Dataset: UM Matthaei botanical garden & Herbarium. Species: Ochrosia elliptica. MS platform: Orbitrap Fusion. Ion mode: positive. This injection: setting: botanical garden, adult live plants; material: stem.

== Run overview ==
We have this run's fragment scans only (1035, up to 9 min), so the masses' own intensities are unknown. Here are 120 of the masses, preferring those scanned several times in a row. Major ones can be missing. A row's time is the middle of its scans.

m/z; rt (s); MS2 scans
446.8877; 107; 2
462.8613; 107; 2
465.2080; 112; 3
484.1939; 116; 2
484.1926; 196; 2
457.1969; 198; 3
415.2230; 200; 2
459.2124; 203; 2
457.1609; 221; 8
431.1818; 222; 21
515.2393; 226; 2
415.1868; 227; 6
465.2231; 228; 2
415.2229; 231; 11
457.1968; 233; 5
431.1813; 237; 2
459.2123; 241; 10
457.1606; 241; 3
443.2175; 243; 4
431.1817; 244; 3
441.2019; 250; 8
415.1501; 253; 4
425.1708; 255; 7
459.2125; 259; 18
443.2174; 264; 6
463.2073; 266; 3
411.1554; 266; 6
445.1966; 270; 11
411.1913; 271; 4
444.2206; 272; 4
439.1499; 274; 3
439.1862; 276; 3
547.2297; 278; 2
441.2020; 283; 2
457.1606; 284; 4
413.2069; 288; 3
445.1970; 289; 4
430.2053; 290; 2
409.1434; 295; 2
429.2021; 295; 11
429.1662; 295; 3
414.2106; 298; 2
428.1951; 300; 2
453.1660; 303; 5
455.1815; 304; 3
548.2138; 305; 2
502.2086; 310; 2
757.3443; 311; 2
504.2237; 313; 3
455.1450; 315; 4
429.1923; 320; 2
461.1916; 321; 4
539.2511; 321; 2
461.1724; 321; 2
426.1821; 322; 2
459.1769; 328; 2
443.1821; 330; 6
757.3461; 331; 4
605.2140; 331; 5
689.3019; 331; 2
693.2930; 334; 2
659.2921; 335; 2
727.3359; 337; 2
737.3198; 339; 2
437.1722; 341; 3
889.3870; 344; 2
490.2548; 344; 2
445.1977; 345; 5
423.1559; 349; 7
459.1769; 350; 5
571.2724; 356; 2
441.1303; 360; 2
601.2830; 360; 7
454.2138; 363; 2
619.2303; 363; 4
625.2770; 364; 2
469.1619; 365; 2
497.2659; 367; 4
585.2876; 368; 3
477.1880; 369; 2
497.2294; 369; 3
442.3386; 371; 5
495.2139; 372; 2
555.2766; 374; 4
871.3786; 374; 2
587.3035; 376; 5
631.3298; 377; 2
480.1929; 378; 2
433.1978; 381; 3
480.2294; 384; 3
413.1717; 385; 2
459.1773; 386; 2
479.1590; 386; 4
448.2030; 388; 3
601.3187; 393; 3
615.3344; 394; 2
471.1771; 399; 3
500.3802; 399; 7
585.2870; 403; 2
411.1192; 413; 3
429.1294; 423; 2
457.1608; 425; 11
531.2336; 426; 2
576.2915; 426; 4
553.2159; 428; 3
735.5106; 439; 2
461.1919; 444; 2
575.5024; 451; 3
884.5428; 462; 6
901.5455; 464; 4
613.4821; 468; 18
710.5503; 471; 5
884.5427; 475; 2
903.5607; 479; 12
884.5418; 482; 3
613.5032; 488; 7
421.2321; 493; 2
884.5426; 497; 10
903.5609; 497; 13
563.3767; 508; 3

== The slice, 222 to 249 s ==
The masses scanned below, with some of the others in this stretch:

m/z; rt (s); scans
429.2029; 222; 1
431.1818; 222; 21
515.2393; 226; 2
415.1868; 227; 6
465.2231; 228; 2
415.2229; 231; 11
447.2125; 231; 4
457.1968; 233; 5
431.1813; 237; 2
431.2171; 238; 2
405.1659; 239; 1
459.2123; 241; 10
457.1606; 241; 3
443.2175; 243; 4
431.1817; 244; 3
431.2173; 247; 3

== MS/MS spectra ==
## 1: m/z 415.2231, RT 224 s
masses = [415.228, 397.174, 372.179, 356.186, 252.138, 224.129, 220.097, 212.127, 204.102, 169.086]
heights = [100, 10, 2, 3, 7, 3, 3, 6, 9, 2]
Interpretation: No formula scored well. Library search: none.

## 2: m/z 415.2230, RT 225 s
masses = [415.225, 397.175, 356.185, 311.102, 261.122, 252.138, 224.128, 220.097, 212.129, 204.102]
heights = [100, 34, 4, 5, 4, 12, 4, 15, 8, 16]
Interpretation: C23H31N2O5+; most likely C23H30N2O5 as [M+H]+. No structure assigned.
Peak formulas, by exact mass: 204.102 C12H14NO2+; 212.129 C11H18NO3+; 220.097 C12H14NO3+; 224.128 C12H18NO3+; 252.138 C17H18NO+; 261.122 C14H17N2O3+; 356.185 C21H26NO4+ (C2H5NO lost); 415.225 C23H31N2O5+ precursor

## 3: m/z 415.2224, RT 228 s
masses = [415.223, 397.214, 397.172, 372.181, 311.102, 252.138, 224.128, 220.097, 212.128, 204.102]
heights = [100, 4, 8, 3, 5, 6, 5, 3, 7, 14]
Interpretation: C23H31N2O5+; most likely C23H30N2O5 as [M+H]+. No structure assigned.
Peak formulas, by exact mass: 204.102 C12H14NO2+; 212.128 C11H18NO3+; 220.097 C12H14NO3+; 224.128 C12H18NO3+; 252.138 C17H18NO+; 372.181 C21H26NO5+ (C2H5N lost); 397.214 C23H29N2O4+ (H2O lost); 415.223 C23H31N2O5+ precursor

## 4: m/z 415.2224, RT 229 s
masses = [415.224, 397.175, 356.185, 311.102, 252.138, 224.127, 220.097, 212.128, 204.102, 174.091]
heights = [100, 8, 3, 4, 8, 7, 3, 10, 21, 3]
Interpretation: C23H31N2O5+; most likely C23H30N2O5 as [M+H]+. No structure assigned.
Peak formulas, by exact mass: 174.091 C11H12NO+; 204.102 C12H14NO2+; 212.128 C11H18NO3+; 220.097 C12H14NO3+; 224.127 C12H18NO3+; 252.138 C17H18NO+; 356.185 C21H26NO4+ (C2H5NO lost); 415.224 C23H31N2O5+ precursor

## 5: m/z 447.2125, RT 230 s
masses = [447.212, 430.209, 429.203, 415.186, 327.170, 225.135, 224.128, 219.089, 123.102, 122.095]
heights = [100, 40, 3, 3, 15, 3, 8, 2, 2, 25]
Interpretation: Ion formula probably C23H31N2O7+.
Peak formulas, by exact mass: 224.128 C12H18NO3+; 327.170 C19H23N2O3+; 415.186 C22H27N2O6+ (CH4O lost); 429.203 C23H29N2O6+ (H2O lost); 430.209 C23H30N2O6+•; 447.212 C23H31N2O7+ precursor

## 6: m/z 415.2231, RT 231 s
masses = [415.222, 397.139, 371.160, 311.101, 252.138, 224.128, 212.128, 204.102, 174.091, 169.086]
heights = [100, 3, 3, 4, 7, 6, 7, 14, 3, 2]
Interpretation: C23H31N2O5+; most likely C23H30N2O5 as [M+H]+. No structure assigned.
Peak formulas, by exact mass: 169.086 C9H13O3+; 174.091 C11H12NO+; 204.102 C12H14NO2+; 212.128 C11H18NO3+; 224.128 C12H18NO3+; 252.138 C17H18NO+; 371.160 C20H23N2O5+ (C3H8 lost); 415.222 C23H31N2O5+ precursor

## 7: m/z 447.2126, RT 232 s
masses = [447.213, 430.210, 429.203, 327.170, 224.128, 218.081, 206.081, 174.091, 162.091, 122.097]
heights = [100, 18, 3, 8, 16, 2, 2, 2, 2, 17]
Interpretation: Ion formula probably C23H31N2O7+.
Peak formulas, by exact mass: 122.097 C8H12N+; 162.091 C10H12NO+; 174.091 C11H12NO+; 206.081 C11H12NO3+; 218.081 C12H12NO3+; 224.128 C12H18NO3+; 327.170 C19H23N2O3+; 429.203 C23H29N2O6+ (H2O lost); 430.210 C23H30N2O6+•; 447.213 C23H31N2O7+ precursor

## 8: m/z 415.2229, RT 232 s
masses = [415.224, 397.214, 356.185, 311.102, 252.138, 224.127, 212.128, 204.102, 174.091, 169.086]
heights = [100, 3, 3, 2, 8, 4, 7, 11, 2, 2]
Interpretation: C23H31N2O5+; most likely C23H30N2O5 as [M+H]+. No structure assigned.
Peak formulas, by exact mass: 169.086 C9H13O3+; 174.091 C11H12NO+; 204.102 C12H14NO2+; 212.128 C11H18NO3+; 224.127 C12H18NO3+; 252.138 C17H18NO+; 356.185 C21H26NO4+ (C2H5NO lost); 397.214 C23H29N2O4+ (H2O lost); 415.224 C23H31N2O5+ precursor

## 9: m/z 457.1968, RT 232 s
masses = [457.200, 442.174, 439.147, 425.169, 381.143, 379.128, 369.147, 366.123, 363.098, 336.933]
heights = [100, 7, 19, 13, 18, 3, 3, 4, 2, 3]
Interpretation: C24H29N2O7+; most likely C24H28N2O7 as [M+H]+. No structure assigned. This scan alone may not settle the call.
Peak formulas, by exact mass: 366.123 C20H18N2O5+•; 369.147 C20H21N2O5+ (C4H8O2 lost); 379.128 C21H19N2O5+; 381.143 C21H21N2O5+ (C3H8O2 lost); 425.169 C23H25N2O6+ (CH4O lost); 442.174 C23H26N2O7+•; 457.200 C24H29N2O7+ precursor

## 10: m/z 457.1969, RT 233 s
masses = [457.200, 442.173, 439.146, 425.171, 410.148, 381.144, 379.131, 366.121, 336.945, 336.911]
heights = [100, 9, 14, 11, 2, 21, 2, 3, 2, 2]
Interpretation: C24H29N2O7+; most likely C24H28N2O7 as [M+H]+. No structure assigned. This scan alone may not settle the call.
Peak formulas, by exact mass: 366.121 C20H18N2O5+•; 379.131 C21H19N2O5+; 381.144 C21H21N2O5+ (C3H8O2 lost); 410.148 C22H22N2O6+•; 425.171 C23H25N2O6+ (CH4O lost); 442.173 C23H26N2O7+•; 457.200 C24H29N2O7+ precursor

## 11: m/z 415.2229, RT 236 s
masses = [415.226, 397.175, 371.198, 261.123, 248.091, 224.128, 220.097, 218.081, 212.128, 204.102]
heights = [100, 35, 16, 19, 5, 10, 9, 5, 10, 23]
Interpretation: Composition C23H31N2O5+; not identified further.
Peak formulas, by exact mass: 204.102 C12H14NO2+; 212.128 C11H18NO3+; 218.081 C12H12NO3+; 220.097 C12H14NO3+; 224.128 C12H18NO3+; 248.091 C13H14NO4+; 261.123 C14H17N2O3+; 371.198 C21H27N2O4+ (C2H4O lost); 415.226 C23H31N2O5+ precursor

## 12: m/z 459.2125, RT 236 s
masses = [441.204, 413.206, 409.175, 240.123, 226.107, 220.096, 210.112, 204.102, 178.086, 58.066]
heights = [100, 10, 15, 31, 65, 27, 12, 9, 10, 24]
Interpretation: C24H31N2O7+; most likely C24H30N2O7 as [M+H]+. No structure assigned.
Peak formulas, by exact mass: 58.066 C3H8N+; 178.086 C10H12NO2+; 204.102 C12H14NO2+; 210.112 C11H16NO3+; 220.096 C12H14NO3+; 226.107 C11H16NO4+; 240.123 C12H18NO4+; 409.175 C23H25N2O5+; 413.206 C23H29N2O5+ (CH2O2 lost); 441.204 C24H29N2O6+ (H2O lost)

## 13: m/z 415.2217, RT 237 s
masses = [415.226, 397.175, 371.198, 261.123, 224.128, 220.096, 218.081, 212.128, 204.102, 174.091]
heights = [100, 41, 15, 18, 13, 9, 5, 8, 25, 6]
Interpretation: Composition C23H31N2O5+; not identified further.
Peak formulas, by exact mass: 174.091 C11H12NO+; 204.102 C12H14NO2+; 212.128 C11H18NO3+; 218.081 C12H12NO3+; 220.096 C12H14NO3+; 224.128 C12H18NO3+; 261.123 C14H17N2O3+; 371.198 C21H27N2O4+ (C2H4O lost); 415.226 C23H31N2O5+ precursor

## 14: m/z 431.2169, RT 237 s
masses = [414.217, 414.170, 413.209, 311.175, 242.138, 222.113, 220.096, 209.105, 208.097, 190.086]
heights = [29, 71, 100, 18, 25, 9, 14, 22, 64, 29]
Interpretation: C23H31N2O6+; most likely C23H30N2O6 as [M+H]+. No structure assigned.
Peak formulas, by exact mass: 190.086 C11H12NO2+; 208.097 C11H14NO3+; 209.105 C11H15NO3+•; 220.096 C12H14NO3+; 222.113 C12H16NO3+; 311.175 C19H23N2O2+; 413.209 C23H29N2O5+ (H2O lost); 414.217 C23H30N2O5+•

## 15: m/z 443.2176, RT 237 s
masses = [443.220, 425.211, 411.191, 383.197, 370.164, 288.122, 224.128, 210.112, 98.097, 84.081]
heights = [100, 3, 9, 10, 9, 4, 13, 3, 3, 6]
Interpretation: Composition C24H31N2O6+; not identified further.
Peak formulas, by exact mass: 84.081 C5H10N+; 98.097 C6H12N+; 210.112 C11H16NO3+; 224.128 C12H18NO3+; 288.122 C16H18NO4+; 370.164 C21H24NO5+ (C3H7NO lost); 383.197 C22H27N2O4+ (C2H4O2 lost); 411.191 C23H27N2O5+ (CH4O lost); 443.220 C24H31N2O6+ precursor

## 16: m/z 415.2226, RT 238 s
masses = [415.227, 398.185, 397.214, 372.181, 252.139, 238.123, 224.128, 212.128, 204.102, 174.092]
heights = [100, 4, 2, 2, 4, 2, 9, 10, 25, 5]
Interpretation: Candidate ion formulas, none certain: C23H31N2O5+, score 0.80. If right, neutral C23H30N2O5, [M+H]+. Under C23H31N2O5+: assigned ions: 397.214 C23H29N2O4+, 372.181 C21H26NO5+, 252.139 C17H18NO+, 238.123 C16H16NO+, 224.128 C12H18NO3+, 212.128 C11H18NO3+, 204.102 C12H14NO2+, 174.092 C11H12NO+. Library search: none.

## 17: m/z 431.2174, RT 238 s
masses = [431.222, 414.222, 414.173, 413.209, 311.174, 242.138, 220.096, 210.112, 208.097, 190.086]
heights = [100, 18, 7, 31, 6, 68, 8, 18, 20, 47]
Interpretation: Candidate ion formulas, none certain: C23H31N2O6+, score 0.86. If right, neutral C23H30N2O6, [M+H]+. Under C23H31N2O6+: assigned ions: 413.209 C23H29N2O5+, 311.174 C19H23N2O2+, 242.138 C12H20NO4+, 220.096 C12H14NO3+, 210.112 C11H16NO3+, 208.097 C11H14NO3+, 190.086 C11H12NO2+. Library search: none.

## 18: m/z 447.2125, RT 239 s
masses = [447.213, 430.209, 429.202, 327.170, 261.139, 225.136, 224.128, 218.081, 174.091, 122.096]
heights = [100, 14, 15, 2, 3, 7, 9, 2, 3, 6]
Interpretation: Ion formula probably C23H31N2O7+.
Peak formulas, by exact mass: 122.096 C8H12N+; 174.091 C11H12NO+; 218.081 C12H12NO3+; 224.128 C12H18NO3+; 225.136 C12H19NO3+•; 327.170 C19H23N2O3+; 429.202 C23H29N2O6+ (H2O lost); 430.209 C23H30N2O6+•; 447.213 C23H31N2O7+ precursor

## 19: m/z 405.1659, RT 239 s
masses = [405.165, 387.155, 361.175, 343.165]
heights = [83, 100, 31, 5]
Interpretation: Ion formula probably C20H25N2O7+.
Peak formulas, by exact mass: 343.165 C19H23N2O4+ (CH2O3 lost); 361.175 C19H25N2O5+ (CO2 lost); 387.155 C20H23N2O6+ (H2O lost); 405.165 C20H25N2O7+ precursor

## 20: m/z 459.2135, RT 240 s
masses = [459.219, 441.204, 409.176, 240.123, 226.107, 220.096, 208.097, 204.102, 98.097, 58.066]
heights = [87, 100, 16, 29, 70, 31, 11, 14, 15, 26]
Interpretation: Mass differences fit H2O to 441.204. Candidate ion formulas, none certain: C24H31N2O7+, score 0.81. If right, neutral C24H30N2O7, [M+H]+. Under C24H31N2O7+: assigned ions: 441.204 C24H29N2O6+, 409.176 C23H25N2O5+, 240.123 C12H18NO4+, 226.107 C11H16NO4+, 220.096 C12H14NO3+, 208.097 C11H14NO3+, 204.102 C12H14NO2+, 98.097 C6H12N+, 58.066 C3H8N+. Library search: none.

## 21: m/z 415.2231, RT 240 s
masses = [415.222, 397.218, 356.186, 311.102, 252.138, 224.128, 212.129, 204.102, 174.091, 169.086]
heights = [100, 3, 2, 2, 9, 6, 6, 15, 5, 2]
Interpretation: C23H31N2O5+; most likely C23H30N2O5 as [M+H]+. No structure assigned.
Peak formulas, by exact mass: 169.086 C9H13O3+; 174.091 C11H12NO+; 204.102 C12H14NO2+; 212.129 C11H18NO3+; 224.128 C12H18NO3+; 252.138 C17H18NO+; 356.186 C21H26NO4+ (C2H5NO lost); 415.222 C23H31N2O5+ precursor

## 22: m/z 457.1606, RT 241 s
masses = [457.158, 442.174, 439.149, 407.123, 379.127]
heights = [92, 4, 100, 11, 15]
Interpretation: C23H25N2O8+; most likely C23H24N2O8 as [M+H]+. No structure assigned.
Peak formulas, by exact mass: 407.123 C22H19N2O6+; 439.149 C23H23N2O7+ (H2O lost); 457.158 C23H25N2O8+ precursor

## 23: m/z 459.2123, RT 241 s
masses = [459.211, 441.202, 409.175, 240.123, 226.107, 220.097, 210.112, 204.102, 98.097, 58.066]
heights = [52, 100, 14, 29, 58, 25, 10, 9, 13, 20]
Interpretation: C24H31N2O7+; most likely C24H30N2O7 as [M+H]+. No structure assigned.
Peak formulas, by exact mass: 58.066 C3H8N+; 98.097 C6H12N+; 204.102 C12H14NO2+; 210.112 C11H16NO3+; 220.097 C12H14NO3+; 226.107 C11H16NO4+; 240.123 C12H18NO4+; 409.175 C23H25N2O5+; 441.202 C24H29N2O6+ (H2O lost); 459.211 C24H31N2O7+ precursor

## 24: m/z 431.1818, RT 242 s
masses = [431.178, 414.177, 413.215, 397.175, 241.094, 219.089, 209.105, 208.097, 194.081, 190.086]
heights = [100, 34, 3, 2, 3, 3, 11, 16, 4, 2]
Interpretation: Candidate ion formulas, none certain: C22H27N2O7+, score 0.61. If right, neutral C22H26N2O7, [M+H]+. Under C22H27N2O7+: fragment formulas: 208.097 C11H14NO3+, 194.081 C10H12NO3+, 190.086 C11H12NO2+. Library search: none.

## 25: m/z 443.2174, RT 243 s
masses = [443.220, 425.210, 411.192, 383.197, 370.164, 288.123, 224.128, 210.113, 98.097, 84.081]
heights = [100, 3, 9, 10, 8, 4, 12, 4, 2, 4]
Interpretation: Composition C24H31N2O6+; not identified further.
Peak formulas, by exact mass: 84.081 C5H10N+; 98.097 C6H12N+; 210.113 C11H16NO3+; 224.128 C12H18NO3+; 288.123 C16H18NO4+; 370.164 C21H24NO5+ (C3H7NO lost); 383.197 C22H27N2O4+ (C2H4O2 lost); 411.192 C23H27N2O5+ (CH4O lost); 443.220 C24H31N2O6+ precursor

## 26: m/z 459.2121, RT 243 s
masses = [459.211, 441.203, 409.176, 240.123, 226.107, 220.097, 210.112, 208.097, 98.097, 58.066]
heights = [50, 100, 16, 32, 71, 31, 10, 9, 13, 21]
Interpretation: C24H31N2O7+; most likely C24H30N2O7 as [M+H]+. No structure assigned.
Peak formulas, by exact mass: 58.066 C3H8N+; 98.097 C6H12N+; 208.097 C11H14NO3+; 210.112 C11H16NO3+; 220.097 C12H14NO3+; 226.107 C11H16NO4+; 240.123 C12H18NO4+; 409.176 C23H25N2O5+; 441.203 C24H29N2O6+ (H2O lost); 459.211 C24H31N2O7+ precursor

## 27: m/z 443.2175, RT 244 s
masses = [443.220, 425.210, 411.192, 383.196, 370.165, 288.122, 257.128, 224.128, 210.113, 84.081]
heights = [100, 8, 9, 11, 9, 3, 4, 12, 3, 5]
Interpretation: Composition C24H31N2O6+; not identified further.
Peak formulas, by exact mass: 84.081 C5H10N+; 210.113 C11H16NO3+; 224.128 C12H18NO3+; 257.128 C15H17N2O2+; 288.122 C16H18NO4+; 370.165 C21H24NO5+ (C3H7NO lost); 383.196 C22H27N2O4+ (C2H4O2 lost); 411.192 C23H27N2O5+ (CH4O lost); 425.210 C24H29N2O5+ (H2O lost); 443.220 C24H31N2O6+ precursor

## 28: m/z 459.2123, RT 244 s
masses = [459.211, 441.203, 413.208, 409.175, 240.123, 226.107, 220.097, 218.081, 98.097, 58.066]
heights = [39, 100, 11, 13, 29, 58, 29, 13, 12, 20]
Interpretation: C24H31N2O7+; most likely C24H30N2O7 as [M+H]+. No structure assigned.
Peak formulas, by exact mass: 58.066 C3H8N+; 98.097 C6H12N+; 218.081 C12H12NO3+; 220.097 C12H14NO3+; 226.107 C11H16NO4+; 240.123 C12H18NO4+; 409.175 C23H25N2O5+; 413.208 C23H29N2O5+ (CH2O2 lost); 441.203 C24H29N2O6+ (H2O lost); 459.211 C24H31N2O7+ precursor

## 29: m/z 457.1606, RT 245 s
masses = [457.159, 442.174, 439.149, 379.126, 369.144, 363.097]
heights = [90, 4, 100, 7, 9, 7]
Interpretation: C23H25N2O8+; most likely C23H24N2O8 as [M+H]+. No structure assigned.
Peak formulas, by exact mass: 363.097 C20H15N2O5+; 369.144 C20H21N2O5+ (C3H4O3 lost); 439.149 C23H23N2O7+ (H2O lost); 457.159 C23H25N2O8+ precursor

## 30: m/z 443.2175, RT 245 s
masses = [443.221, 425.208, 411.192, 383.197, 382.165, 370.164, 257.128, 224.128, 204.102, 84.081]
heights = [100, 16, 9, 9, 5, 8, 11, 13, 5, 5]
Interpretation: Composition C24H31N2O6+; not identified further.
Peak formulas, by exact mass: 84.081 C5H10N+; 204.102 C12H14NO2+; 224.128 C12H18NO3+; 257.128 C15H17N2O2+; 370.164 C21H24NO5+ (C3H7NO lost); 382.165 C22H24NO5+ (C2H7NO lost); 383.197 C22H27N2O4+ (C2H4O2 lost); 411.192 C23H27N2O5+ (CH4O lost); 425.208 C24H29N2O5+ (H2O lost); 443.221 C24H31N2O6+ precursor

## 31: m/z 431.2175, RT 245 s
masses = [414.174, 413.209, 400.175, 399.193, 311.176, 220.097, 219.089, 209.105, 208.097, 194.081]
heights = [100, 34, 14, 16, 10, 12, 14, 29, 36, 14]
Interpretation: Mass differences fit CH5N to 400.175, CH4O to 399.193. No formula scored well. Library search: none.

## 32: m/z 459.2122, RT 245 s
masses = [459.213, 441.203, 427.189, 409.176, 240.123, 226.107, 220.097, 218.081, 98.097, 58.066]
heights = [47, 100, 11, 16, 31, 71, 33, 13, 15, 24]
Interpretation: C24H31N2O7+; most likely C24H30N2O7 as [M+H]+. No structure assigned.
Peak formulas, by exact mass: 58.066 C3H8N+; 98.097 C6H12N+; 218.081 C12H12NO3+; 220.097 C12H14NO3+; 226.107 C11H16NO4+; 240.123 C12H18NO4+; 409.176 C23H25N2O5+; 427.189 C23H27N2O6+ (CH4O lost); 441.203 C24H29N2O6+ (H2O lost); 459.213 C24H31N2O7+ precursor

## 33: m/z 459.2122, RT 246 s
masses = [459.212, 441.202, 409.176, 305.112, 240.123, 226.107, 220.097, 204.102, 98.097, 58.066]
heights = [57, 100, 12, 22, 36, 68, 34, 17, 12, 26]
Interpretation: C24H31N2O7+; most likely C24H30N2O7 as [M+H]+. No structure assigned.
Peak formulas, by exact mass: 58.066 C3H8N+; 98.097 C6H12N+; 204.102 C12H14NO2+; 220.097 C12H14NO3+; 226.107 C11H16NO4+; 240.123 C12H18NO4+; 305.112 C15H17N2O5+; 409.176 C23H25N2O5+; 441.202 C24H29N2O6+ (H2O lost); 459.212 C24H31N2O7+ precursor

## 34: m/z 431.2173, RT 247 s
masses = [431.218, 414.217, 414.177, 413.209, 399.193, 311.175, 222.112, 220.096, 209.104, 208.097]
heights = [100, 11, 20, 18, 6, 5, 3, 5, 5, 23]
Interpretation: C23H31N2O6+; most likely C23H30N2O6 as [M+H]+. No structure assigned.
Peak formulas, by exact mass: 208.097 C11H14NO3+; 209.104 C11H15NO3+•; 220.096 C12H14NO3+; 222.112 C12H16NO3+; 311.175 C19H23N2O2+; 399.193 C22H27N2O5+ (CH4O lost); 413.209 C23H29N2O5+ (H2O lost); 414.217 C23H30N2O5+•; 431.218 C23H31N2O6+ precursor

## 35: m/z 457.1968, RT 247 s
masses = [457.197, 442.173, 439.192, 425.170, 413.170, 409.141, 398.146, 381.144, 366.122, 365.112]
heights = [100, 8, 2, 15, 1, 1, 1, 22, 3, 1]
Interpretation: Ion formula probably C24H29N2O7+. This scan alone may not settle the call.
Peak formulas, by exact mass: 366.122 C20H18N2O5+•; 381.144 C21H21N2O5+ (C3H8O2 lost); 409.141 C22H21N2O6+; 413.170 C22H25N2O6+ (C2H4O lost); 425.170 C23H25N2O6+ (CH4O lost); 442.173 C23H26N2O7+•; 457.197 C24H29N2O7+ precursor

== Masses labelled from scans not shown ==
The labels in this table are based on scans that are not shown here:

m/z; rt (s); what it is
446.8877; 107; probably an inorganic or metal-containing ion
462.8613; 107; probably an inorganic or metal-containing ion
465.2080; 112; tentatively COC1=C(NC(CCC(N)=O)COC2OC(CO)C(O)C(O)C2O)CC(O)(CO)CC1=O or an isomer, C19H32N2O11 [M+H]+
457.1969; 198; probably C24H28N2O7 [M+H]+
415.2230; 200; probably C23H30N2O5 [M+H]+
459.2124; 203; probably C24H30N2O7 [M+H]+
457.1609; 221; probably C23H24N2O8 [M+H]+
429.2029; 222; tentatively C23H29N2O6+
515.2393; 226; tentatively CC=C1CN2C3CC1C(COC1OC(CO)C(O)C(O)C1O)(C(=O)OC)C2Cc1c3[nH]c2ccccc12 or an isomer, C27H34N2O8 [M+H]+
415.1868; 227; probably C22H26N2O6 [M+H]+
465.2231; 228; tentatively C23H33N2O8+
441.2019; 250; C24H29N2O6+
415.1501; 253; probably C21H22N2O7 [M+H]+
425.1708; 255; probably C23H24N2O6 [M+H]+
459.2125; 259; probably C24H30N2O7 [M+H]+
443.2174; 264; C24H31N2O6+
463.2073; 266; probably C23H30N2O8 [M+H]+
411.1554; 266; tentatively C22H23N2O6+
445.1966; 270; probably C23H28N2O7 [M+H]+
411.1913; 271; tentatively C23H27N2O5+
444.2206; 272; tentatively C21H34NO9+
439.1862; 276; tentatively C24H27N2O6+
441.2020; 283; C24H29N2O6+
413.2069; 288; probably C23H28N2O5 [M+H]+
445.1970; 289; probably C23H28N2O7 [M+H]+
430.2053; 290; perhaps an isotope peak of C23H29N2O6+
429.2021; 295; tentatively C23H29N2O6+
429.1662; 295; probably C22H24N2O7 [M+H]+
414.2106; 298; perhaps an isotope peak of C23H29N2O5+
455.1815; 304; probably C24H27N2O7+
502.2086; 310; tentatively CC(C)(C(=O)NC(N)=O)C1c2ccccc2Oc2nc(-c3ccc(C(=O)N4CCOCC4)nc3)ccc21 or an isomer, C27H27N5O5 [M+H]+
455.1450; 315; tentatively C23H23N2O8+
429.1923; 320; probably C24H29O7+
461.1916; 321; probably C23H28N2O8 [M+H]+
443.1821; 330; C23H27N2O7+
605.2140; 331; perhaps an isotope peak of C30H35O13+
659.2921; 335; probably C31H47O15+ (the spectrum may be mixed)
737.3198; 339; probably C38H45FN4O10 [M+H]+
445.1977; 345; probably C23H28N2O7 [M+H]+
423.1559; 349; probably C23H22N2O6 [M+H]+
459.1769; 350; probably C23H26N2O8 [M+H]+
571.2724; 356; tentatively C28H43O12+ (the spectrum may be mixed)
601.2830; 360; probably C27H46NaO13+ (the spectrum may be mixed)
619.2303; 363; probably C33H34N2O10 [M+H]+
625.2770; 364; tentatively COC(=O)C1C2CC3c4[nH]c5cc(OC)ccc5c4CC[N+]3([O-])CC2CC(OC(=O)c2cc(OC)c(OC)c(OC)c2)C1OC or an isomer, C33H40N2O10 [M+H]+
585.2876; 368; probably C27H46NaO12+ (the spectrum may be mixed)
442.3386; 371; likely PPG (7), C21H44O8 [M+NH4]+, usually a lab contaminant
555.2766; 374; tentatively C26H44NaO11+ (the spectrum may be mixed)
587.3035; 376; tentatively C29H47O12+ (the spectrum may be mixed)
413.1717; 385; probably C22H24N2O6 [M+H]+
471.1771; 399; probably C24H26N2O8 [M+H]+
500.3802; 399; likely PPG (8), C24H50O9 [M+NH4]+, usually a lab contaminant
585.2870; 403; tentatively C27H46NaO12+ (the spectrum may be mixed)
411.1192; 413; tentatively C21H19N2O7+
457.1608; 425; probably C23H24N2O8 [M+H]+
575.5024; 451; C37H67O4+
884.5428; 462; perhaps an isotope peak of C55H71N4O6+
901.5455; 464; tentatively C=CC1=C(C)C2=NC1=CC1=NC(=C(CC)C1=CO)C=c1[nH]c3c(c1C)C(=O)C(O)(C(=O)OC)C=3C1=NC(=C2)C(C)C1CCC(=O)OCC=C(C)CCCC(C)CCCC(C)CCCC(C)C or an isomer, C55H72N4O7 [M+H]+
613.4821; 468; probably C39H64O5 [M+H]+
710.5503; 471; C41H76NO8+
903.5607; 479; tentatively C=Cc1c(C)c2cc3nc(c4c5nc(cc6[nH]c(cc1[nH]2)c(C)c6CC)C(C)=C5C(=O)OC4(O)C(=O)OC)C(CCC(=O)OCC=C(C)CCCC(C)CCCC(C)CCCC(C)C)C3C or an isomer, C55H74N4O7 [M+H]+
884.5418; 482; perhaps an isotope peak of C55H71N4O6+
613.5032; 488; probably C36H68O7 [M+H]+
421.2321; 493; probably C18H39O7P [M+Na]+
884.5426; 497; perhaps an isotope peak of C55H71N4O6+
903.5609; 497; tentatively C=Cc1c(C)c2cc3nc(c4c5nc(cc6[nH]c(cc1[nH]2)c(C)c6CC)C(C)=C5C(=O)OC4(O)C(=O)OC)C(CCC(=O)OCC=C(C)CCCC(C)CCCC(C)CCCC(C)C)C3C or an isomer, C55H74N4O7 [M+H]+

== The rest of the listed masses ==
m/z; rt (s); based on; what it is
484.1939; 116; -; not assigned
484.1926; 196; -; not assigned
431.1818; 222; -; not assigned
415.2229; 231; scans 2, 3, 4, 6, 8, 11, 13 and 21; probably C23H30N2O5 [M+H]+
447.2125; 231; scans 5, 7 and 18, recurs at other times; tentatively C23H31N2O7+ (perhaps background, or a peak's tail)
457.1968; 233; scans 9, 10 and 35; probably C24H28N2O7 [M+H]+
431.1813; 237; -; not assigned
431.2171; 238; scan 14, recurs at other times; probably C23H30N2O6 [M+H]+ (perhaps background, or a peak's tail)
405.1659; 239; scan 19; tentatively C20H25N2O7+
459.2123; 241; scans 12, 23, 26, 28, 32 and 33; probably C24H30N2O7 [M+H]+
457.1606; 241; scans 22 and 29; probably C23H24N2O8 [M+H]+
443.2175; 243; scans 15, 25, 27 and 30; C24H31N2O6+
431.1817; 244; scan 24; not assigned
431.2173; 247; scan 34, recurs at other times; probably C23H30N2O6 [M+H]+ (perhaps background, or a peak's tail)
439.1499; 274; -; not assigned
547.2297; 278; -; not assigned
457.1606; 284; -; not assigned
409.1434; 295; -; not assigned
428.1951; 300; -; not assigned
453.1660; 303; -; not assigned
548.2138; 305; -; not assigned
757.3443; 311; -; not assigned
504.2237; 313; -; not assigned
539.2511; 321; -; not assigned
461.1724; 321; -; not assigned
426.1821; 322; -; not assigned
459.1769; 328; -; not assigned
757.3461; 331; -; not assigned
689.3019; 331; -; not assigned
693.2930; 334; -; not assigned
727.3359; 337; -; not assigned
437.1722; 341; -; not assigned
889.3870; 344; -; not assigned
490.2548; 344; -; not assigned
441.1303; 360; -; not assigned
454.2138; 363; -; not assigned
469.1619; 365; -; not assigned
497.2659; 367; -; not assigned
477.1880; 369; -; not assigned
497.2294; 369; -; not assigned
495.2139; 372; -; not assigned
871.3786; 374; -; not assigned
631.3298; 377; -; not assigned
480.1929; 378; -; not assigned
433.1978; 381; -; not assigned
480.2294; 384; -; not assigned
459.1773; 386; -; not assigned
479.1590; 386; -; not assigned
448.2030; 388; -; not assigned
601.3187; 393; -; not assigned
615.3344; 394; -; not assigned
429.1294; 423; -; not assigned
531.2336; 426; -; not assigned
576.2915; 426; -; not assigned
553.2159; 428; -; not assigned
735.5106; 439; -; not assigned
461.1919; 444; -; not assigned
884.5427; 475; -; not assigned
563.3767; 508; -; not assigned